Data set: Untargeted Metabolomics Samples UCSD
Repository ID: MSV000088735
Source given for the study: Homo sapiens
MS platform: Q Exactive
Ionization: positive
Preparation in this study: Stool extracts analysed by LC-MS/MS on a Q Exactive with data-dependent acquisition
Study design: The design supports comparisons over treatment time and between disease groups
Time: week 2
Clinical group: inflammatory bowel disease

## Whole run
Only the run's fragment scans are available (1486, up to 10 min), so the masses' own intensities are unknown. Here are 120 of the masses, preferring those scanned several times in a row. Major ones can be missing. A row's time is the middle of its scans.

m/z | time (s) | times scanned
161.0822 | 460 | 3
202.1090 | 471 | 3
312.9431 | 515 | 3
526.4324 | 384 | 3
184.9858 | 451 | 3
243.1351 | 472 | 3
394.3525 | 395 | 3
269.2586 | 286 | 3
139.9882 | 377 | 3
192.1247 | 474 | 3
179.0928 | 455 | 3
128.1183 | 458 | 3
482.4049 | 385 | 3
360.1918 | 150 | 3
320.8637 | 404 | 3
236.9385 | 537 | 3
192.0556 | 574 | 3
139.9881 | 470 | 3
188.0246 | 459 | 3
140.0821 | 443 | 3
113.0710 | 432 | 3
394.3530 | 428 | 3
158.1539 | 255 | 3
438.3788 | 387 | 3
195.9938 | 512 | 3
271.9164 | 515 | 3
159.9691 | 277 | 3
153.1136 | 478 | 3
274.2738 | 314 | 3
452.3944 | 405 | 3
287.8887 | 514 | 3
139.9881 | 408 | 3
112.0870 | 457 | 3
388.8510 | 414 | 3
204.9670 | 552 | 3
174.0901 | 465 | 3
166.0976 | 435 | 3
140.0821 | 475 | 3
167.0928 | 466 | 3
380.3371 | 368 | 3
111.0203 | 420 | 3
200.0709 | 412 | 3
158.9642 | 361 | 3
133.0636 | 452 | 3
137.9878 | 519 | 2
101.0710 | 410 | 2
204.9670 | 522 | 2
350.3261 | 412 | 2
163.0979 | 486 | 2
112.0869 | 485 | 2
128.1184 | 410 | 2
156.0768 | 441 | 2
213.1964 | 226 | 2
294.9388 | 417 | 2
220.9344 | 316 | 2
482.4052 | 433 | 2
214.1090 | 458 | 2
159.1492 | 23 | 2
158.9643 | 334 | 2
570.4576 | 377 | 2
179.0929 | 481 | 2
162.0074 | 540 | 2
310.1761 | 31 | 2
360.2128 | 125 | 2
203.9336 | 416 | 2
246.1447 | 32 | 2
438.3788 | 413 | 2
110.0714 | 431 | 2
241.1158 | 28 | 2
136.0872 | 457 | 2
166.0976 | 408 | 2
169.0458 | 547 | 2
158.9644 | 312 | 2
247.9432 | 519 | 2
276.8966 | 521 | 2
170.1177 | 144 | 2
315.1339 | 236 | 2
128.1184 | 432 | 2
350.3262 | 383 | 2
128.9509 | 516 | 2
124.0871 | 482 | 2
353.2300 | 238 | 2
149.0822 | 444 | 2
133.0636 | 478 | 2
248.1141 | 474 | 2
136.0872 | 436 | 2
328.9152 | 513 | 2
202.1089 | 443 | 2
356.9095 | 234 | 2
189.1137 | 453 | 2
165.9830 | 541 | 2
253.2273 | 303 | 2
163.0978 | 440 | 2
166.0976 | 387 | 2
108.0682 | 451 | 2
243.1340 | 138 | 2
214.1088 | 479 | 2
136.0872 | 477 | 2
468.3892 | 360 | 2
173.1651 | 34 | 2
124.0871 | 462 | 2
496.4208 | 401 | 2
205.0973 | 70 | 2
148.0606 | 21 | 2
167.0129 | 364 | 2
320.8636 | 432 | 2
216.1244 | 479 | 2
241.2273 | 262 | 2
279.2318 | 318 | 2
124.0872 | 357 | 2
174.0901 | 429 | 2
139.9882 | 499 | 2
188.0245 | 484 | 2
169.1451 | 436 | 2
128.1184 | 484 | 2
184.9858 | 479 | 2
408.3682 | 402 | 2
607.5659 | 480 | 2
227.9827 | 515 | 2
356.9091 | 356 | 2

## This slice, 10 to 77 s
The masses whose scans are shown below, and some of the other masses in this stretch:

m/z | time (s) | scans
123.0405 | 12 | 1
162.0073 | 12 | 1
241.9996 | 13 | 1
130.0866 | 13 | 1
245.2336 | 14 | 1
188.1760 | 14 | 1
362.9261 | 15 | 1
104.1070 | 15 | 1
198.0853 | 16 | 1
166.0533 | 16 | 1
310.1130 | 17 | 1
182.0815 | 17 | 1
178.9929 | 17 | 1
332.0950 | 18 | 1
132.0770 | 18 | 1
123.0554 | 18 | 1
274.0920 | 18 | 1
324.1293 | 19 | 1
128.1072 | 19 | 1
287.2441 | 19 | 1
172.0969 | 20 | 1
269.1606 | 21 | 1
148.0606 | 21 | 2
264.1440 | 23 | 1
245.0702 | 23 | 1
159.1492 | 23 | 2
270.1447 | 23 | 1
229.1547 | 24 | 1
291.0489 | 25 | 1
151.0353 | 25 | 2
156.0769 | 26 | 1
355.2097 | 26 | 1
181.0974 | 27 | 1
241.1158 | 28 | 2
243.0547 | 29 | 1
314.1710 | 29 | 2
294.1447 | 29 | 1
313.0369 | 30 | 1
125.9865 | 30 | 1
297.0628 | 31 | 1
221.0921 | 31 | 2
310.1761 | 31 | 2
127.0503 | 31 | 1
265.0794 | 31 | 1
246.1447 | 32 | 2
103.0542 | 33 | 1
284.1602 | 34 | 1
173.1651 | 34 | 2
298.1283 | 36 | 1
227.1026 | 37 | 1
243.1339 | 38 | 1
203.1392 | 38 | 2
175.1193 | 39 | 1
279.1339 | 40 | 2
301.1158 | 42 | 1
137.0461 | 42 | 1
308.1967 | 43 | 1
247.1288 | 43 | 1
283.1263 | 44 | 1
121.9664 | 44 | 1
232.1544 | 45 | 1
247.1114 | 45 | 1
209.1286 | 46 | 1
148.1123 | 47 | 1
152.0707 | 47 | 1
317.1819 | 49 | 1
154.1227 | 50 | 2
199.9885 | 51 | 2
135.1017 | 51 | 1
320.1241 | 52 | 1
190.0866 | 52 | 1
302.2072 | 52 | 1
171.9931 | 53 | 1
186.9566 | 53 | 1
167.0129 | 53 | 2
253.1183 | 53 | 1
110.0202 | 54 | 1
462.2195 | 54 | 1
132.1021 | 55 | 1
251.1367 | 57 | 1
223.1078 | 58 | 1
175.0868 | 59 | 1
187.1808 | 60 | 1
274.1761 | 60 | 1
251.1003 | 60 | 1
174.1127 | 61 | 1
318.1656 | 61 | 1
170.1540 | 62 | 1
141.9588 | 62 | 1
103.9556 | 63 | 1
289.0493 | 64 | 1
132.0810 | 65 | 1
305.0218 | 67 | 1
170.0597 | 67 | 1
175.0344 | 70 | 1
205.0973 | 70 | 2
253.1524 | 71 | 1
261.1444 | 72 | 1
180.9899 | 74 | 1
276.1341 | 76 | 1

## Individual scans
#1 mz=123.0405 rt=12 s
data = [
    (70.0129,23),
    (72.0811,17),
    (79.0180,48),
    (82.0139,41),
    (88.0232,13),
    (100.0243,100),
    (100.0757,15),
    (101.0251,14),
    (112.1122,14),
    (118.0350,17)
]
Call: Reads as magnesium adduct ion (MgC4H7N2O+). A better scan would help confirm this. Confidence 0.85.

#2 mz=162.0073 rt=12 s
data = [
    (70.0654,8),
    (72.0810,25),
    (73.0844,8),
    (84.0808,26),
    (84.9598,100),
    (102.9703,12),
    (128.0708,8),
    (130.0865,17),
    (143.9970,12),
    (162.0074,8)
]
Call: Reads as inorganic or metal-containing ion. A better scan would help confirm this. Confidence 0.78.

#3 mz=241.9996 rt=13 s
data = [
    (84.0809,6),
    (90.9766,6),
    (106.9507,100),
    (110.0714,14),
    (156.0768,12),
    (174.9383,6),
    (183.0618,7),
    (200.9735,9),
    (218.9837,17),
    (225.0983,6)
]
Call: Reads as inorganic or metal-containing ion. A better scan would help confirm this. Confidence 0.78.

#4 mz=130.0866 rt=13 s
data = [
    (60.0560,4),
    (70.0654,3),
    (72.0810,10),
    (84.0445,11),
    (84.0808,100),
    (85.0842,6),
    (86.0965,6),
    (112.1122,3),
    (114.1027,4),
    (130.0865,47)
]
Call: Tentatively Pipecolic acid, O=C(O)C1CCCCN1 (C6H11NO2, [M+H]+). Confidence 0.63. Class: Carboxylic acids and derivatives.
Assigned peaks: 72.0810: C4H10N+ (C2H2O2 lost); 84.0445: C4H6NO+ (C2H6O lost); 84.0808: C5H10N+ (CH2O2 lost); 86.0965: C5H12N+ (CO2 lost); 130.0865: C6H12NO2+ precursor
Ranked candidates for C6H11NO2 [M+H]+: Pipecolic acid, O=C(O)C1CCCCN1, p=63%; none of these, p=37%

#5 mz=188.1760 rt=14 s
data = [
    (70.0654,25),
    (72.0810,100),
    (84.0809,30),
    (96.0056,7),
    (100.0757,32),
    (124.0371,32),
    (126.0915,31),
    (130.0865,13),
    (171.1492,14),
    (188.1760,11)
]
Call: Tentatively N1-Acetylspermidine, CC(=O)NCCCNCCCCN (C9H21N3O, [M+H]+). Confidence 0.59.
Assigned peaks: 70.0654: C4H8N+ (C5H14N2O lost); 72.0810: C4H10N+ (C5H12N2O lost); 84.0809: C5H10N+ (C4H12N2O lost); 100.0757: C5H10NO+ (C4H12N2 lost); 171.1492: C9H19N2O+ (NH3 lost); 188.1760: C9H22N3O+ precursor
Ranked candidates for C9H21N3O [M+H]+: N1-Acetylspermidine, CC(=O)NCCCNCCCCN, p=59%; N8-Acetylspermidine, CC(=O)NCCCCNCCCN, p=3%; none of these, p=38%

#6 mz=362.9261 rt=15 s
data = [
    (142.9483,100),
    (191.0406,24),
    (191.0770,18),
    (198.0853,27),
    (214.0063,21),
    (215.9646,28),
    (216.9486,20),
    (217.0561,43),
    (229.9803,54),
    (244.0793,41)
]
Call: Reads as salt cluster ion. A better scan would help confirm this. Confidence 0.78.

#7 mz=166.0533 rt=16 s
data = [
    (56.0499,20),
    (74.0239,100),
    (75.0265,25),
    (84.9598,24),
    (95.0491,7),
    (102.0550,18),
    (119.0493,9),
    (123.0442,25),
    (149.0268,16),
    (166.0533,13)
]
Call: Likely Methionine sulfoxide, C[S+]([O-])CCC(N)C(=O)O (C5H11NO3S, [M+H]+). Confidence 0.83.
Assigned peaks: 56.0499: C3H6N+ (C2H6O3S lost); 74.0239: C2H4NO2+ (C3H8OS lost); 102.0550: C4H8NO2+ (piece *CCC(N)C(=O)O); 149.0268: C5H9O3S+ (NH3 lost); 166.0533: C5H12NO3S+ precursor
Ranked candidates for C5H11NO3S [M+H]+: Methionine sulfoxide, C[S+]([O-])CCC(N)C(=O)O, p=83%; none of these, p=17%

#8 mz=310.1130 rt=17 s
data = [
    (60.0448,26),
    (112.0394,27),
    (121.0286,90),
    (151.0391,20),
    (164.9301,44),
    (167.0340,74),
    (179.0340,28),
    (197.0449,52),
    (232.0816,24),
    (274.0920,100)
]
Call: Level 2: N-acetylneuraminate | C11H19NO9 | [M+H]+ | CC(O)=NC1C(O)CC(O)(C(=O)O)OC1C(O)C(O)CO Alternative with the same formula: Aceneuramic acid (CC(=O)NC(C(O)CC(=O)C(=O)O)C(O)C(O)C(O)CO).
Assigned peaks: 60.0448: C2H6NO+; 112.0394: C5H6NO2+ (C6H14O7 lost); 121.0286: C7H5O2+; 151.0391: C8H7O3+; 167.0340: C8H7O4+; 179.0340: C9H7O4+; 197.0449: C9H9O5+; 232.0816: C9H14NO6+ (C2H6O3 lost); 274.0920: C11H16NO7+ (2 H2O lost)

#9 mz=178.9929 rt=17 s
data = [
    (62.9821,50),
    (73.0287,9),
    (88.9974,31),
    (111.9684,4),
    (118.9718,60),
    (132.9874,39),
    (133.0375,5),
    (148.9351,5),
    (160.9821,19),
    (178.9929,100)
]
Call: Mass differences fit H2O to 160.9821, CH2O2 to 132.9874, C2H4O2 to 118.9718.

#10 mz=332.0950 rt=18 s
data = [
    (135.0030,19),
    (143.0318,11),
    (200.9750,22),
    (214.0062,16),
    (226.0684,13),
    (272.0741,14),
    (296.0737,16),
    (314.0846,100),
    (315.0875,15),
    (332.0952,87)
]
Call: Appears at about the same time as scan 8, and together they fit one molecule, C11H19NO9, as [M+H]+ there and [M+Na]+ here. Tentatively N-acetylneuraminate, CC(=O)NC1C(O)CC(O)(C(=O)O)OC1C(O)C(O)CO (C11H19NO9, [M+Na]+). Confidence 0.58.
Assigned peaks: 143.0318: C4H8NaO4+ (C7H11NO5 lost); 226.0684: C8H13NNaO5+ (C3H6O4 lost); 272.0741: C9H15NNaO7+ (C2H4O2 lost); 314.0846: C11H17NNaO8+ (H2O lost); 332.0952: C11H19NNaO9+ precursor
Ranked candidates for C11H19NO9 [M+Na]+: N-acetylneuraminate, CC(=O)NC1C(O)CC(O)(C(=O)O)OC1C(O)C(O)CO, p=58%; none of these, p=42%

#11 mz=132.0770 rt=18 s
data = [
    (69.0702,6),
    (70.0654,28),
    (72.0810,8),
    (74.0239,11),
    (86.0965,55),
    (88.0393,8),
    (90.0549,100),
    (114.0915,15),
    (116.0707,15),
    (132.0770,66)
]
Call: Likely Creatine, CN(CC(=O)O)C(=N)N (C4H9N3O2, [M+H]+).

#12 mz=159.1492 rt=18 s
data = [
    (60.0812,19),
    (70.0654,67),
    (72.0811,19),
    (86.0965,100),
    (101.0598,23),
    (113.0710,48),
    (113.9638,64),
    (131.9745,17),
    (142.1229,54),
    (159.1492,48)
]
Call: Likely C3:0 Cadaverine, CCC(=O)NCCCCCN (C8H18N2O, [M+H]+). Confidence 0.89. Class: Carboxylic acids and derivatives.
Assigned peaks: 60.0812: C3H10N+ (C5H9NO lost); 70.0654: C4H8N+ (C4H11NO lost); 72.0811: C4H10N+ (piece *CCCCN); 86.0965: C5H12N+ (piece *CCCCCN); 142.1229: C8H16NO+ (NH3 lost); 159.1492: C8H19N2O+ precursor
Ranked candidates for C8H18N2O [M+H]+: C3:0 Cadaverine, CCC(=O)NCCCCCN, p=89%; none of these, p=11%

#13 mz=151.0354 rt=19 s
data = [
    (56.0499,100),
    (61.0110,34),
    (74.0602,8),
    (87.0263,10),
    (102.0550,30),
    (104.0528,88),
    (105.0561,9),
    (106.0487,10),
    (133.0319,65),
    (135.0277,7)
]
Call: Reads as magnesium adduct ion (MgC5H7N2O2+). A better scan would help confirm this. Confidence 0.77.

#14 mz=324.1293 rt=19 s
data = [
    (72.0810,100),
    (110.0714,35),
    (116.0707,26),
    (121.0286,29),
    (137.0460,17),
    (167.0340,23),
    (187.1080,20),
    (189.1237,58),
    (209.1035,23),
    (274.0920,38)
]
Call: Tentative composition C12H22NO9+. Confidence 0.56.
Assigned peaks: 72.0810: C4H10N+; 116.0707: C5H10NO2+; 121.0286: C7H5O2+; 167.0340: C8H7O4+; 274.0920: C11H16NO7+
Ranked candidates for C12H21NO9 [M+H]+: COC1(C(=O)O)CC(O)C(NC(C)=O)C(C(O)C(O)CO)O1, p=44%; none of these, p=56%

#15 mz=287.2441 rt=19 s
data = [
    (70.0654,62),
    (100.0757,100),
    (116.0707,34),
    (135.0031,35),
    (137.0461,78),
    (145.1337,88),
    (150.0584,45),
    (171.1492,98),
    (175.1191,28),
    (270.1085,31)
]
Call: Tentatively N1,N12-Diacetylspermine, CC(=O)NCCCNCCCCNCCCNC(C)=O (C14H30N4O2, [M+H]+). A better scan would help confirm this. Confidence 0.65.
Assigned peaks: 70.0654: C4H8N+; 100.0757: C5H10NO+ (C9H21N3O lost); 116.0707: C5H10NO2+ (C9H21N3 lost); 145.1337: C7H17N2O+ (C7H14N2O lost); 171.1492: C9H19N2O+ (C5H12N2O lost); 175.1191: C6H15N4O2+ (C8H16 lost)
Ranked candidates for C14H30N4O2 [M+H]+: N1,N12-Diacetylspermine, CC(=O)NCCCNCCCCNCCCNC(C)=O, p=65%; none of these, p=35%

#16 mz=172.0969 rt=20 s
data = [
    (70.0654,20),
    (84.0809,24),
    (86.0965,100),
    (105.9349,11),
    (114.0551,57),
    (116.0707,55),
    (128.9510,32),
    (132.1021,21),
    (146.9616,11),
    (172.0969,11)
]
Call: Ion C8H14NO3+, likely [M+H]+ of C8H13NO3; structure open. Confidence 0.78.
Assigned peaks: 70.0654: C4H8N+ (C4H6O3 lost); 84.0809: C5H10N+ (C3H4O3 lost); 86.0965: C5H12N+ (C3H2O3 lost); 114.0551: C5H8NO2+ (C3H6O lost); 116.0707: C5H10NO2+ (C3H4O lost); 172.0969: C8H14NO3+ precursor

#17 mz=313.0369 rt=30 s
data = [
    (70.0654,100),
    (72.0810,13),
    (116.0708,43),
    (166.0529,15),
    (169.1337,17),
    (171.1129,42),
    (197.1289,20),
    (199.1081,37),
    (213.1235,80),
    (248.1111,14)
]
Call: Low-mass fragments fit 72.0810 C4H10N+, 70.0654 C4H8N+.

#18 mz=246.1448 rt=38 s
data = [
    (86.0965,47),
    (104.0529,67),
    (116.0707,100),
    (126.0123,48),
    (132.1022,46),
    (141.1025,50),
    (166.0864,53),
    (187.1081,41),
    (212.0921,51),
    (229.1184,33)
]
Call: Ion C10H20N3O4+, likely [M+H]+ of C10H19N3O4; structure open. Confidence 0.98.
Assigned peaks: 86.0965: C5H12N+ (C5H8N2O4 lost); 116.0707: C5H10NO2+ (C5H10N2O2 lost); 132.1022: C6H14NO2+ (C4H6N2O2 lost); 141.1025: C7H13N2O+ (C3H7NO3 lost); 166.0864: C9H12NO2+; 187.1081: C8H15N2O3+ (C2H5NO lost); 229.1184: C10H17N2O4+ (NH3 lost)
Ranked candidates for C10H19N3O4 [M+H]+: Asparaginyl-Isoleucine, CCC(C)C(NC(=O)C(N)CC(N)=O)C(=O)O, p=7%; Asn-Leu, CC(C)CC(NC(=O)C(N)CC(N)=O)C(=O)O, p=5%; none of these, p=88%

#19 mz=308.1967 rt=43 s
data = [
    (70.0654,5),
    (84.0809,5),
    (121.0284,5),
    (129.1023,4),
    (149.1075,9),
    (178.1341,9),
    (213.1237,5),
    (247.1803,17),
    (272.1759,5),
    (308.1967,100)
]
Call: Ion C16H26N3O3+, likely [M+H]+ of C16H25N3O3; structure open. Confidence 0.80.
Assigned peaks: 70.0654: C4H8N+; 84.0809: C5H10N+; 121.0284: C7H5O2+ (C9H21N3O lost); 129.1023: C6H13N2O+ (C10H13NO2 lost); 149.1075: C9H13N2+ (C7H13NO3 lost); 178.1341: C10H16N3+ (C6H10O3 lost); 213.1237: C10H17N2O3+ (C6H9N lost); 247.1803: C15H23N2O+ (CH3NO2 lost); 272.1759: C16H22N3O+ (2 H2O lost); 308.1967: C16H26N3O3+ precursor

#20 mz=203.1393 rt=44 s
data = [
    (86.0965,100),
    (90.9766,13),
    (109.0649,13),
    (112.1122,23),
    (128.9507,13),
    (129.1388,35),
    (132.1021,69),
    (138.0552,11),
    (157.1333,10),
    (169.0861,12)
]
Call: Ion C9H19N2O3+, likely [M+H]+ of C9H18N2O3; structure open. Confidence 0.91.
Assigned peaks: 86.0965: C5H12N+ (C4H7NO3 lost); 109.0649: C7H9O+; 112.1122: C7H14N+ (C2H5NO3 lost); 129.1388: C7H17N2+ (C2H2O3 lost); 132.1021: C6H14NO2+ (C3H5NO lost); 157.1333: C8H17N2O+ (CH2O2 lost)
Ranked candidates for C9H18N2O3 [M+H]+: Ala-Ile, CCC(C)C(NC(=O)C(C)N)C(=O)O, p=19%; Ala-Leu, CC(C)CC(NC(=O)C(C)N)C(=O)O, p=13%; none of these, p=68%

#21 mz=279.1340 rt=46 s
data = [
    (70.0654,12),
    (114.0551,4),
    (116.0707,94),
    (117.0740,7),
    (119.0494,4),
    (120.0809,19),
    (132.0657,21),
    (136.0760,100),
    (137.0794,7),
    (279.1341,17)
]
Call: tyrosyl-proline, C14H18N2O4, [M+H]+, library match (level 2). SMILES NC(Cc1ccc(O)cc1)C(=O)N1CCCC1C(=O)O Isomers are not excluded.
Assigned peaks: 70.0654: C4H8N+ pyrrolinium (proline/pyrrolidine immonium); 114.0551: C5H8NO2+ (piece *N1CCCC1C(=O)O); 116.0707: C5H10NO2+ (piece *N1CCCC1C(=O)O); 119.0494: C8H7O+ (C6H12N2O3 lost); 120.0809: C8H10N+ phenylalanine immonium; 132.0657: C5H10NO3+ (C9H9NO lost); 136.0760: C8H10NO+ tyrosine immonium; 279.1341: C14H19N2O4+ precursor

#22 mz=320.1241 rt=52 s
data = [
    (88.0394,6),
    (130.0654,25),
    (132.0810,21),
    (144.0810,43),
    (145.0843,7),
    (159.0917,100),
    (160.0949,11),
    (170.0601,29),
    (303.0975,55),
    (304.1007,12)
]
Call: [M+H]+ of C15H17N3O5; probably Tryptophyl-Aspartate, NC(Cc1c[nH]c2ccccc12)C(=O)NC(CC(=O)O)C(=O)O or a near isomer. Confidence 0.71. Class: Carboxylic acids and derivatives.
Assigned peaks: 88.0394: C3H6NO2+; 130.0654: C9H8N+ (C6H10N2O5 lost); 132.0810: C9H10N+ (C6H8N2O5 lost); 144.0810: C10H10N+ (C5H8N2O5 lost); 159.0917: C10H11N2+ (C5H7NO5 lost); 170.0601: C11H8NO+ (C4H10N2O4 lost); 303.0975: C15H15N2O5+ (NH3 lost)

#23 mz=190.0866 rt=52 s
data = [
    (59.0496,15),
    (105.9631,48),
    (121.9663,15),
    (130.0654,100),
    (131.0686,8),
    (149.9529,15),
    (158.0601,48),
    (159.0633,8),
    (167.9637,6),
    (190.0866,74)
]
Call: Ion C11H12NO2+, likely [M+H]+ of C11H11NO2; structure open. A better scan would help confirm this. Confidence 0.80.
Assigned peaks: 59.0496: C3H7O+ (C8H5NO lost); 130.0654: C9H8N+ (C2H4O2 lost); 158.0601: C10H8NO+ (CH4O lost); 190.0866: C11H12NO2+ precursor

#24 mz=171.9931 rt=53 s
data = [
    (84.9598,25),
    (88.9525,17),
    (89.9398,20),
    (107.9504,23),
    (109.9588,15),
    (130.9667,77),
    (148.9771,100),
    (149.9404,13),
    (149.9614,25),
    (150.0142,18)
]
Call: Reads as inorganic or metal-containing ion. Confidence 0.80.

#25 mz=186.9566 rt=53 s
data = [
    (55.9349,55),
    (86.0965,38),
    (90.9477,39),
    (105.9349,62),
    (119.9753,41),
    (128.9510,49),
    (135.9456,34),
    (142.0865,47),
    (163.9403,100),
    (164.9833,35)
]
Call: Reads as inorganic or metal-containing ion. Confidence 0.80.

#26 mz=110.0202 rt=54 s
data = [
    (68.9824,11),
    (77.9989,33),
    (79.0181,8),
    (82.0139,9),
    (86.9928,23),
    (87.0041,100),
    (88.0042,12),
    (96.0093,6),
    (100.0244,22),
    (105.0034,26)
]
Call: Reads as inorganic or metal-containing ion. Confidence 0.65.

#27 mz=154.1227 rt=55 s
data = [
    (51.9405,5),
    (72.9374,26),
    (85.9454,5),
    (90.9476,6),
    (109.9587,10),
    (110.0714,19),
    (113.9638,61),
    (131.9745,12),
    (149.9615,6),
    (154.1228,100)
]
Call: Reads as inorganic or metal-containing ion. Confidence 0.80.

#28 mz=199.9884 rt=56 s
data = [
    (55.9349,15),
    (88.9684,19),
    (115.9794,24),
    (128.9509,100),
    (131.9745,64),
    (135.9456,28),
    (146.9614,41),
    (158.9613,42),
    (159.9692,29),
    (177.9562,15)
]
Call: Reads as inorganic or metal-containing ion. Confidence 0.80.

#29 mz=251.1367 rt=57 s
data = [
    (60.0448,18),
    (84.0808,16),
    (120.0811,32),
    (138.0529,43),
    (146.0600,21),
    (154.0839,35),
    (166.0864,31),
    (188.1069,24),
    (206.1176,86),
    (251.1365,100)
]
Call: Ion C11H20N2NaO3+, likely [M+Na]+ of C11H20N2O3; structure open. A better scan would help confirm this. Confidence 0.91.
Assigned peaks: 60.0448: C2H6NO+ (C9H14NNaO2 lost); 84.0808: C5H10N+ (C6H10NNaO3 lost); 120.0811: C8H10N+; 138.0529: C5H9NNaO2+ (C6H11NO lost); 146.0600: C9H8NO+; 154.0839: C6H13NNaO2+ (C5H7NO lost); 166.0864: C9H12NO2+; 251.1365: C11H20N2NaO3+ precursor
Ranked candidates for C11H20N2O3 [M+Na]+: H-Ile-Pro-OH, CCC(C)C(N)C(=O)N1CCCC1C(=O)O, p=11%; Leucylproline, CC(C)CC(N)C(=O)N1CCCC1C(=O)O, p=10%; none of these, p=79%

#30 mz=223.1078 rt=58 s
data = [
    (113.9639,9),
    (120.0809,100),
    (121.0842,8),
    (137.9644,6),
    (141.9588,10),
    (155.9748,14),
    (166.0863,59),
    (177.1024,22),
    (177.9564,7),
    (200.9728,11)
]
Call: [M+H]+ of C11H14N2O3; probably Glycyl-phenylalanine, NCC(=O)NC(Cc1ccccc1)C(=O)O or a near isomer. Confidence 0.88.
Assigned peaks: 120.0809: C8H10N+ (C3H5NO3 lost); 166.0863: C9H12NO2+ (C2H3NO lost); 177.1024: C10H13N2O+ (CH2O2 lost)

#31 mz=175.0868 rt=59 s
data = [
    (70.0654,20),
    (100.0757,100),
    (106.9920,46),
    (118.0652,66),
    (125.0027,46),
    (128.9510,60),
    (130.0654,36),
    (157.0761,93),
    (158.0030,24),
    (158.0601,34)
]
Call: Ion C10H11N2O+, likely [M+H]+ of C10H10N2O; structure open.

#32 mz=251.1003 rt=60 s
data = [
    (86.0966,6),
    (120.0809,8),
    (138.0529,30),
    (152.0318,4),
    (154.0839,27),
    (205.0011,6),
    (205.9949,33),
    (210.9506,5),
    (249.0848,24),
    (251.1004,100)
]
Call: Tentative composition C10H16N2NaO4+. Confidence 0.77.
Assigned peaks: 86.0966: C5H12N+ (C5H4NNaO4 lost); 120.0809: C8H10N+ (C2H6NNaO4 lost); 138.0529: C5H9NNaO2+ (C5H7NO2 lost); 152.0318: C5H7NNaO3+ (C5H9NO lost); 154.0839: C6H13NNaO2+ (C4H3NO2 lost); 251.1004: C10H16N2NaO4+ precursor

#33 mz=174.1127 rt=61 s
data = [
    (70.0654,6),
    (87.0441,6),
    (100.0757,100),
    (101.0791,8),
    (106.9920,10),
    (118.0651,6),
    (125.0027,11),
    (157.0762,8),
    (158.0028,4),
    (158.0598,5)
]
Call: Ion C8H16NO3+, likely [M+H]+ of C8H15NO3; structure open. Confidence 0.71.
Assigned peaks: 70.0654: C4H8N+ (C4H8O3 lost); 87.0441: C4H7O2+ (C4H9NO lost); 100.0757: C5H10NO+ (C3H6O2 lost)

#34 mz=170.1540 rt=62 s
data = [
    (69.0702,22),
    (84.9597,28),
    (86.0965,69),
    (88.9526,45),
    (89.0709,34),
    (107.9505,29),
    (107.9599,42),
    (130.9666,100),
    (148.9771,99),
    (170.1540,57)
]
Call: Ion C10H20NO+, likely [M+H]+ of C10H19NO; structure open. Much of the strong signal is not assigned to this ion.

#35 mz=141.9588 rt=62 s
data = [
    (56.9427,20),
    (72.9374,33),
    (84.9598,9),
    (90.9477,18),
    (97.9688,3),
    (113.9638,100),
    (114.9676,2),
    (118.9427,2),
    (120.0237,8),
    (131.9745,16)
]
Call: Reads as inorganic or metal-containing ion. Confidence 0.80.

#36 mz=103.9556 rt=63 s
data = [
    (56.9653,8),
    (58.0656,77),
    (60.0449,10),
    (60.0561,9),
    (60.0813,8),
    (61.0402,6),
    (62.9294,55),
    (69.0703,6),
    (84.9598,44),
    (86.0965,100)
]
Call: Unassigned.

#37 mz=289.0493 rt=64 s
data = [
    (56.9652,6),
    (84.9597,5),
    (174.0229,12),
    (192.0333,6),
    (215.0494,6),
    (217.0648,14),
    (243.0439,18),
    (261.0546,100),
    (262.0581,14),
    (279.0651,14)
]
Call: Mass differences fit CO to 261.0546, CH2O2 to 243.0439.

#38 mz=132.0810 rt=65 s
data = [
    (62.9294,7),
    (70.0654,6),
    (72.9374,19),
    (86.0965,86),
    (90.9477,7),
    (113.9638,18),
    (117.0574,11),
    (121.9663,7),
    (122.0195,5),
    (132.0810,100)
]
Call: Tentative composition C9H10N+. Much of the strong signal is not assigned to this ion.

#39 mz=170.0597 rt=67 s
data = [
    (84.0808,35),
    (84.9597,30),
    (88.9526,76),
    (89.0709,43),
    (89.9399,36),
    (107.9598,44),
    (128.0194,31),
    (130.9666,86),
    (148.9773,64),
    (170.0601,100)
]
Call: Tentative composition C11H8NO+. A better scan would help confirm this. Much of the strong signal is not assigned to this ion.

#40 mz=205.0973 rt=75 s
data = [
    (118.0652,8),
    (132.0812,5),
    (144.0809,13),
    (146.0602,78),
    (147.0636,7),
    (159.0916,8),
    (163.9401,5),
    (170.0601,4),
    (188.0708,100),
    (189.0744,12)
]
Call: C11H12N2O2, seen as [M+H]+. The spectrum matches Tryptophan, NC(Cc1c[nH]c2ccccc12)C(=O)O (MSI level 2). Alternative with the same formula: O=C(O)CNCc1c[nH]c2ccccc12.
Assigned peaks: 118.0652: C8H8N+ (C3H5NO2 lost); 132.0812: C9H10N+ (C2H3NO2 lost); 144.0809: C10H10N+ (CH3NO2 lost); 146.0602: C9H8NO+ (C2H5NO lost); 159.0916: C10H11N2+ (CH2O2 lost); 170.0601: C11H8NO+ (H2O + NH3 lost); 188.0708: C11H10NO2+ (NH3 lost)

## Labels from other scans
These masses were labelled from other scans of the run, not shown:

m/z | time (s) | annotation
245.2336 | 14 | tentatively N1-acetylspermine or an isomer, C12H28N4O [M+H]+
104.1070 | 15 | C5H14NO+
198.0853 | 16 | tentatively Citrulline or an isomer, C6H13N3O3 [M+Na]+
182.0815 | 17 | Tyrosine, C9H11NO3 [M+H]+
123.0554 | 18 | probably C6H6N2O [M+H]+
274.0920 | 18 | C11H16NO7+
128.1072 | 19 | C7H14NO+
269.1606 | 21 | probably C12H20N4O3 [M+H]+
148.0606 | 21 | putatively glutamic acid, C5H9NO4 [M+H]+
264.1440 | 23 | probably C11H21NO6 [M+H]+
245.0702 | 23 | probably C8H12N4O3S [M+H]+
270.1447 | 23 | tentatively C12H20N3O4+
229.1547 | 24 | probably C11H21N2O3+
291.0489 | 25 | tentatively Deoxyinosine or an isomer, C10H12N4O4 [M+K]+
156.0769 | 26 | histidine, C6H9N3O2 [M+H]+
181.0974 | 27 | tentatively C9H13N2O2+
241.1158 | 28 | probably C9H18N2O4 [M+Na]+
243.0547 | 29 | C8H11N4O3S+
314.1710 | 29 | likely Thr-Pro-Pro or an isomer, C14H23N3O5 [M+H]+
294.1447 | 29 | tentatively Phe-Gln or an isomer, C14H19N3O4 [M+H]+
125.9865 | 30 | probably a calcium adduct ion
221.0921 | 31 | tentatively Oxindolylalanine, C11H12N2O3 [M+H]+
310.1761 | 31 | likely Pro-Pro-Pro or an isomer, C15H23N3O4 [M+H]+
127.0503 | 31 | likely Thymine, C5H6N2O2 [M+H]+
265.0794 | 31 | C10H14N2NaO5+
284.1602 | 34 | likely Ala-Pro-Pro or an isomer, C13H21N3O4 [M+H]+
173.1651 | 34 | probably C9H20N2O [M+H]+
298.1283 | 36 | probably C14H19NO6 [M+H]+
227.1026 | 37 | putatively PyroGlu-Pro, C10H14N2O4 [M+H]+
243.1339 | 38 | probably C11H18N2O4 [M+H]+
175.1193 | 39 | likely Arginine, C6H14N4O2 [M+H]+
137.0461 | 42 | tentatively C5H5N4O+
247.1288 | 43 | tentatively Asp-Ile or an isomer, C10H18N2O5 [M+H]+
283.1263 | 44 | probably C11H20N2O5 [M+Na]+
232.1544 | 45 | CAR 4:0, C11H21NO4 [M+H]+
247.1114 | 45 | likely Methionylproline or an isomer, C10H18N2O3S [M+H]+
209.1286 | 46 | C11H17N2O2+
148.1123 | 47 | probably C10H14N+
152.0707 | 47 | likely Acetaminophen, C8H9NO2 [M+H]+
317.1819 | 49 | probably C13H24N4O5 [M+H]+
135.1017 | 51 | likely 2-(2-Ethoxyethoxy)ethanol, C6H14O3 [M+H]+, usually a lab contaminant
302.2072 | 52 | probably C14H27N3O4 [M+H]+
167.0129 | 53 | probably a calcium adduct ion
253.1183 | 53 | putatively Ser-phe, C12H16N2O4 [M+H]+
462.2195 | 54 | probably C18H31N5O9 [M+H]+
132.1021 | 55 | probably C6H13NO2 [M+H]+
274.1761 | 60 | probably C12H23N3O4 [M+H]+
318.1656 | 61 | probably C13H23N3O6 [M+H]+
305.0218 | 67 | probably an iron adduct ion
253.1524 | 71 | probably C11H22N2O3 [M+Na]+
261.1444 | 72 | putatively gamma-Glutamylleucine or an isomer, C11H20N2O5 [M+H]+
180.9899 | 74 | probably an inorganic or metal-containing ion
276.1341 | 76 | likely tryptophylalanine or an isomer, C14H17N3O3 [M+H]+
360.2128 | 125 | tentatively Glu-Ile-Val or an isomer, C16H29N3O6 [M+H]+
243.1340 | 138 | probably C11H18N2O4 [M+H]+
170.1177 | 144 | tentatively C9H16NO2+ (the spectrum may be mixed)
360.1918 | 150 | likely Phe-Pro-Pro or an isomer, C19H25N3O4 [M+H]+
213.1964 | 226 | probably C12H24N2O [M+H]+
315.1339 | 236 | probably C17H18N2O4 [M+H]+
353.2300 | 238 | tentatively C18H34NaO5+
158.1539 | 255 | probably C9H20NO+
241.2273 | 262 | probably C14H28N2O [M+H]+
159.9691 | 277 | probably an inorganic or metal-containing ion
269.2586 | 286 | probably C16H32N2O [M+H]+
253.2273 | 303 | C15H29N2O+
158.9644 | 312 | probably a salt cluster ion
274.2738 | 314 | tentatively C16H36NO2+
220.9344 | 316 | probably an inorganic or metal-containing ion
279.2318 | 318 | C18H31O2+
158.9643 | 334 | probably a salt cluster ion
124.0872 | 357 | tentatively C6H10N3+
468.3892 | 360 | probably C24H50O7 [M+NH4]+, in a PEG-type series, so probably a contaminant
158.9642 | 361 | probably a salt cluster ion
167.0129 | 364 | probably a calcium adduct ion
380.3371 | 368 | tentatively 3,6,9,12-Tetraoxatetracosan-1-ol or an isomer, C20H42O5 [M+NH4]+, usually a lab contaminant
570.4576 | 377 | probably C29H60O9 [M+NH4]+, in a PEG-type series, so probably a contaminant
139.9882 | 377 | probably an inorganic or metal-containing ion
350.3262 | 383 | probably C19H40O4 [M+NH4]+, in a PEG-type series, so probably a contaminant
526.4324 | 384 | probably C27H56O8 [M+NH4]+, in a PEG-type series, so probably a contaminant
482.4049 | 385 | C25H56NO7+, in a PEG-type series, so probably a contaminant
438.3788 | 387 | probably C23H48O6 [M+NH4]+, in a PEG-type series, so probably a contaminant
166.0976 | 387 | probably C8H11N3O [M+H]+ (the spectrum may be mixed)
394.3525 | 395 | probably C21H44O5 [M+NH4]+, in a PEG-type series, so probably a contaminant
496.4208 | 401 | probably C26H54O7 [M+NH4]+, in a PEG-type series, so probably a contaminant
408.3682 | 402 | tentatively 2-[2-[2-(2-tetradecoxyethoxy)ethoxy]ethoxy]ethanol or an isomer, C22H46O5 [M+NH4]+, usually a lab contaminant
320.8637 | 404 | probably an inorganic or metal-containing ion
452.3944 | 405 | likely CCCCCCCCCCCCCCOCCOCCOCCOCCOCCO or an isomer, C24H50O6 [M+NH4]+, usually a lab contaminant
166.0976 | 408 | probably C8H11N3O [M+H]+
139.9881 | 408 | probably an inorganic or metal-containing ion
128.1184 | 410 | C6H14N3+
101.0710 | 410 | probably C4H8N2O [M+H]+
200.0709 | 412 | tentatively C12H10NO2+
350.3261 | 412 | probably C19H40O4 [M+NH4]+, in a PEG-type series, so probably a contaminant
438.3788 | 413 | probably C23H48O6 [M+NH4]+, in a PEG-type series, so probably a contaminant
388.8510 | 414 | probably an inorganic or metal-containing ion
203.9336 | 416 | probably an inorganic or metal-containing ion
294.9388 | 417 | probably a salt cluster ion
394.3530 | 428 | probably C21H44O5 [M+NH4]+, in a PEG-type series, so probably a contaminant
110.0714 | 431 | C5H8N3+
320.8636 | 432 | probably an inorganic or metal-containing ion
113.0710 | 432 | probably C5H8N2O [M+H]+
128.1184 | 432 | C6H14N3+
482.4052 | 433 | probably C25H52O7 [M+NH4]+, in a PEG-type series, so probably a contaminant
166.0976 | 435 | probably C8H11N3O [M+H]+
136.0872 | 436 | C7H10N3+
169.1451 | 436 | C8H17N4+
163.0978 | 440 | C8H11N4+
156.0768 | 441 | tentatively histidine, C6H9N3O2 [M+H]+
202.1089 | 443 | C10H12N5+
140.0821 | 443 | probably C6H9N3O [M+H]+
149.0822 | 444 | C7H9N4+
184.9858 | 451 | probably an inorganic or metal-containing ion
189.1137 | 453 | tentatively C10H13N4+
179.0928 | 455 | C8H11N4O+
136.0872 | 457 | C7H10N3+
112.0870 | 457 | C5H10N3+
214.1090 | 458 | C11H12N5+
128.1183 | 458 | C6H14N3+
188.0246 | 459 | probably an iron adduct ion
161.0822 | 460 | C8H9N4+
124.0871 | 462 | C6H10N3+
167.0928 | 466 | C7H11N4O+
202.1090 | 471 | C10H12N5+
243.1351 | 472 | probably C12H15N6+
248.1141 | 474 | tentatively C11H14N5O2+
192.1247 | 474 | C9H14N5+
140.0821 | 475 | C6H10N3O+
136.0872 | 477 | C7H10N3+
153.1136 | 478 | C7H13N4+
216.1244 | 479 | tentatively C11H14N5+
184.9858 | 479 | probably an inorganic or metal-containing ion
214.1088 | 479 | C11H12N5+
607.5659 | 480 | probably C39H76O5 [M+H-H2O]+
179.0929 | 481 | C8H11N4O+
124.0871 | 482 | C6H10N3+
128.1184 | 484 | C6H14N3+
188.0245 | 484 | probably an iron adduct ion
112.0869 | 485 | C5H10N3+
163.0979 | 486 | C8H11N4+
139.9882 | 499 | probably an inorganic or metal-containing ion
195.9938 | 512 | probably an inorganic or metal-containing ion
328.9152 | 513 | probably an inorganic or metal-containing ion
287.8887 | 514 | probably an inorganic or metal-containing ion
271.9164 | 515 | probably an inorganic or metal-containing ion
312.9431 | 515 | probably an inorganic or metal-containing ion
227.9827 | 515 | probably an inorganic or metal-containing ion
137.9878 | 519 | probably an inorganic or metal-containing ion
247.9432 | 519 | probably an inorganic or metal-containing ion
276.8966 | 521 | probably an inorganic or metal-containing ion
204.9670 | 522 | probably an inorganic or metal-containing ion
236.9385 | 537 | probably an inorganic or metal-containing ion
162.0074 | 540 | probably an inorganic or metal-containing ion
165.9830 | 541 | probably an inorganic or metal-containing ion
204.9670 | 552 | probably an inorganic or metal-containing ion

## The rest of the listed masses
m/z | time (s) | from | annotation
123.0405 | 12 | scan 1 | probably a magnesium adduct ion
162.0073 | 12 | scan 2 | probably an inorganic or metal-containing ion
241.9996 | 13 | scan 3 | probably an inorganic or metal-containing ion
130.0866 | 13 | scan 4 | tentatively Pipecolic acid, C6H11NO2 [M+H]+
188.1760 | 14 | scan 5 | tentatively N1-Acetylspermidine, C9H21N3O [M+H]+
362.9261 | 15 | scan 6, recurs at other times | probably a salt cluster ion (perhaps background, or a peak's tail)
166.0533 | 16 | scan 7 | likely Methionine sulfoxide, C5H11NO3S [M+H]+
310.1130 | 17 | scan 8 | putatively N-acetylneuraminate or an isomer, C11H19NO9 [M+H]+
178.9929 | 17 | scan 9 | unknown
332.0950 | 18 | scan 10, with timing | probably [M+Na]+ of the molecule that gives 310.1130 (putatively N-acetylneuraminate or an isomer)
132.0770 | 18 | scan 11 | likely Creatine, C4H9N3O2 [M+H]+
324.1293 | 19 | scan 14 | tentatively C12H22NO9+
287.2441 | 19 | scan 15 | tentatively N1,N12-Diacetylspermine, C14H30N4O2 [M+H]+
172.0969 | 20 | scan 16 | probably C8H13NO3 [M+H]+
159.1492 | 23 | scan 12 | likely C3:0 Cadaverine, C8H18N2O [M+H]+
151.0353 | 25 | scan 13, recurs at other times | probably a magnesium adduct ion (perhaps background, or a peak's tail)
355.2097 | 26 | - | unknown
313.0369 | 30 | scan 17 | unknown
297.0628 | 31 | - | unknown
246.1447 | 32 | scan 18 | probably C10H19N3O4 [M+H]+
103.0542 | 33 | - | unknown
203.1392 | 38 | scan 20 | probably C9H18N2O3 [M+H]+
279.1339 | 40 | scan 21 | putatively tyrosyl-proline, C14H18N2O4 [M+H]+
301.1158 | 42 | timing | probably [M+Na]+ of the molecule that gives 279.1339 (putatively tyrosyl-proline)
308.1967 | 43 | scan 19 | probably C16H25N3O3 [M+H]+
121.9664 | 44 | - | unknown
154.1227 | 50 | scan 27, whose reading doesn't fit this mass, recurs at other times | unknown (perhaps background, or a peak's tail)
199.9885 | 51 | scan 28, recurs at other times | probably an inorganic or metal-containing ion (perhaps background, or a peak's tail)
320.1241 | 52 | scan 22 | likely Tryptophyl-Aspartate or an isomer, C15H17N3O5 [M+H]+
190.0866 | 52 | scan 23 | probably C11H11NO2 [M+H]+
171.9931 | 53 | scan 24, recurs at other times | probably an inorganic or metal-containing ion (perhaps background, or a peak's tail)
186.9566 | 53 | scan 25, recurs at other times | probably an inorganic or metal-containing ion (perhaps background, or a peak's tail)
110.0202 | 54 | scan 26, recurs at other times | probably an inorganic or metal-containing ion (perhaps background, or a peak's tail)
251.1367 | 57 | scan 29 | probably C11H20N2O3 [M+Na]+
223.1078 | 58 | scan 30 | likely Glycyl-phenylalanine or an isomer, C11H14N2O3 [M+H]+
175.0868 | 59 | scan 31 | probably C10H10N2O [M+H]+
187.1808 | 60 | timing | probably [M+NH4]+ of the molecule that gives 170.1540 (C10H19NO)
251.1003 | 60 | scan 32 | tentatively C10H16N2NaO4+
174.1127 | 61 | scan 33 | probably C8H15NO3 [M+H]+
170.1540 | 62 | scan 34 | probably C10H19NO [M+H]+ (the spectrum may be mixed)
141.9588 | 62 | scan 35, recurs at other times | probably an inorganic or metal-containing ion (perhaps background, or a peak's tail)
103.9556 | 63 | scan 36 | unknown
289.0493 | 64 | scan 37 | unknown
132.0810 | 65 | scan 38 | tentatively C9H10N+ (the spectrum may be mixed)
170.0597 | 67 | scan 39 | tentatively C11H8NO+ (the spectrum may be mixed)
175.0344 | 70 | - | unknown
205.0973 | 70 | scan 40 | putatively Tryptophan or an isomer, C11H12N2O2 [M+H]+
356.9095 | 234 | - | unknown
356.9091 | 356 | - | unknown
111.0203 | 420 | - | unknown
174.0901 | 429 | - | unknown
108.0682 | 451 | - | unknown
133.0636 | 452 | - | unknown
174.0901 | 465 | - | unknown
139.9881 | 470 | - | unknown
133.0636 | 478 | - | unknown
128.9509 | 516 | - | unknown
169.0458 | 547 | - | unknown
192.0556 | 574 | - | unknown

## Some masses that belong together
- At 17 s, 2 masses probably come from one molecule, putatively N-acetylneuraminate or an isomer (C11H19NO9): 310.1130 [M+H]+ and 332.0950 [M+Na]+.
- At 40 s, 2 masses probably come from one molecule, putatively tyrosyl-proline (C14H18N2O4): 279.1339 [M+H]+ and 301.1158 [M+Na]+.
- At 62 s, 2 masses probably come from one molecule, C10H19NO: 170.1540 [M+H]+ and 187.1808 [M+NH4]+.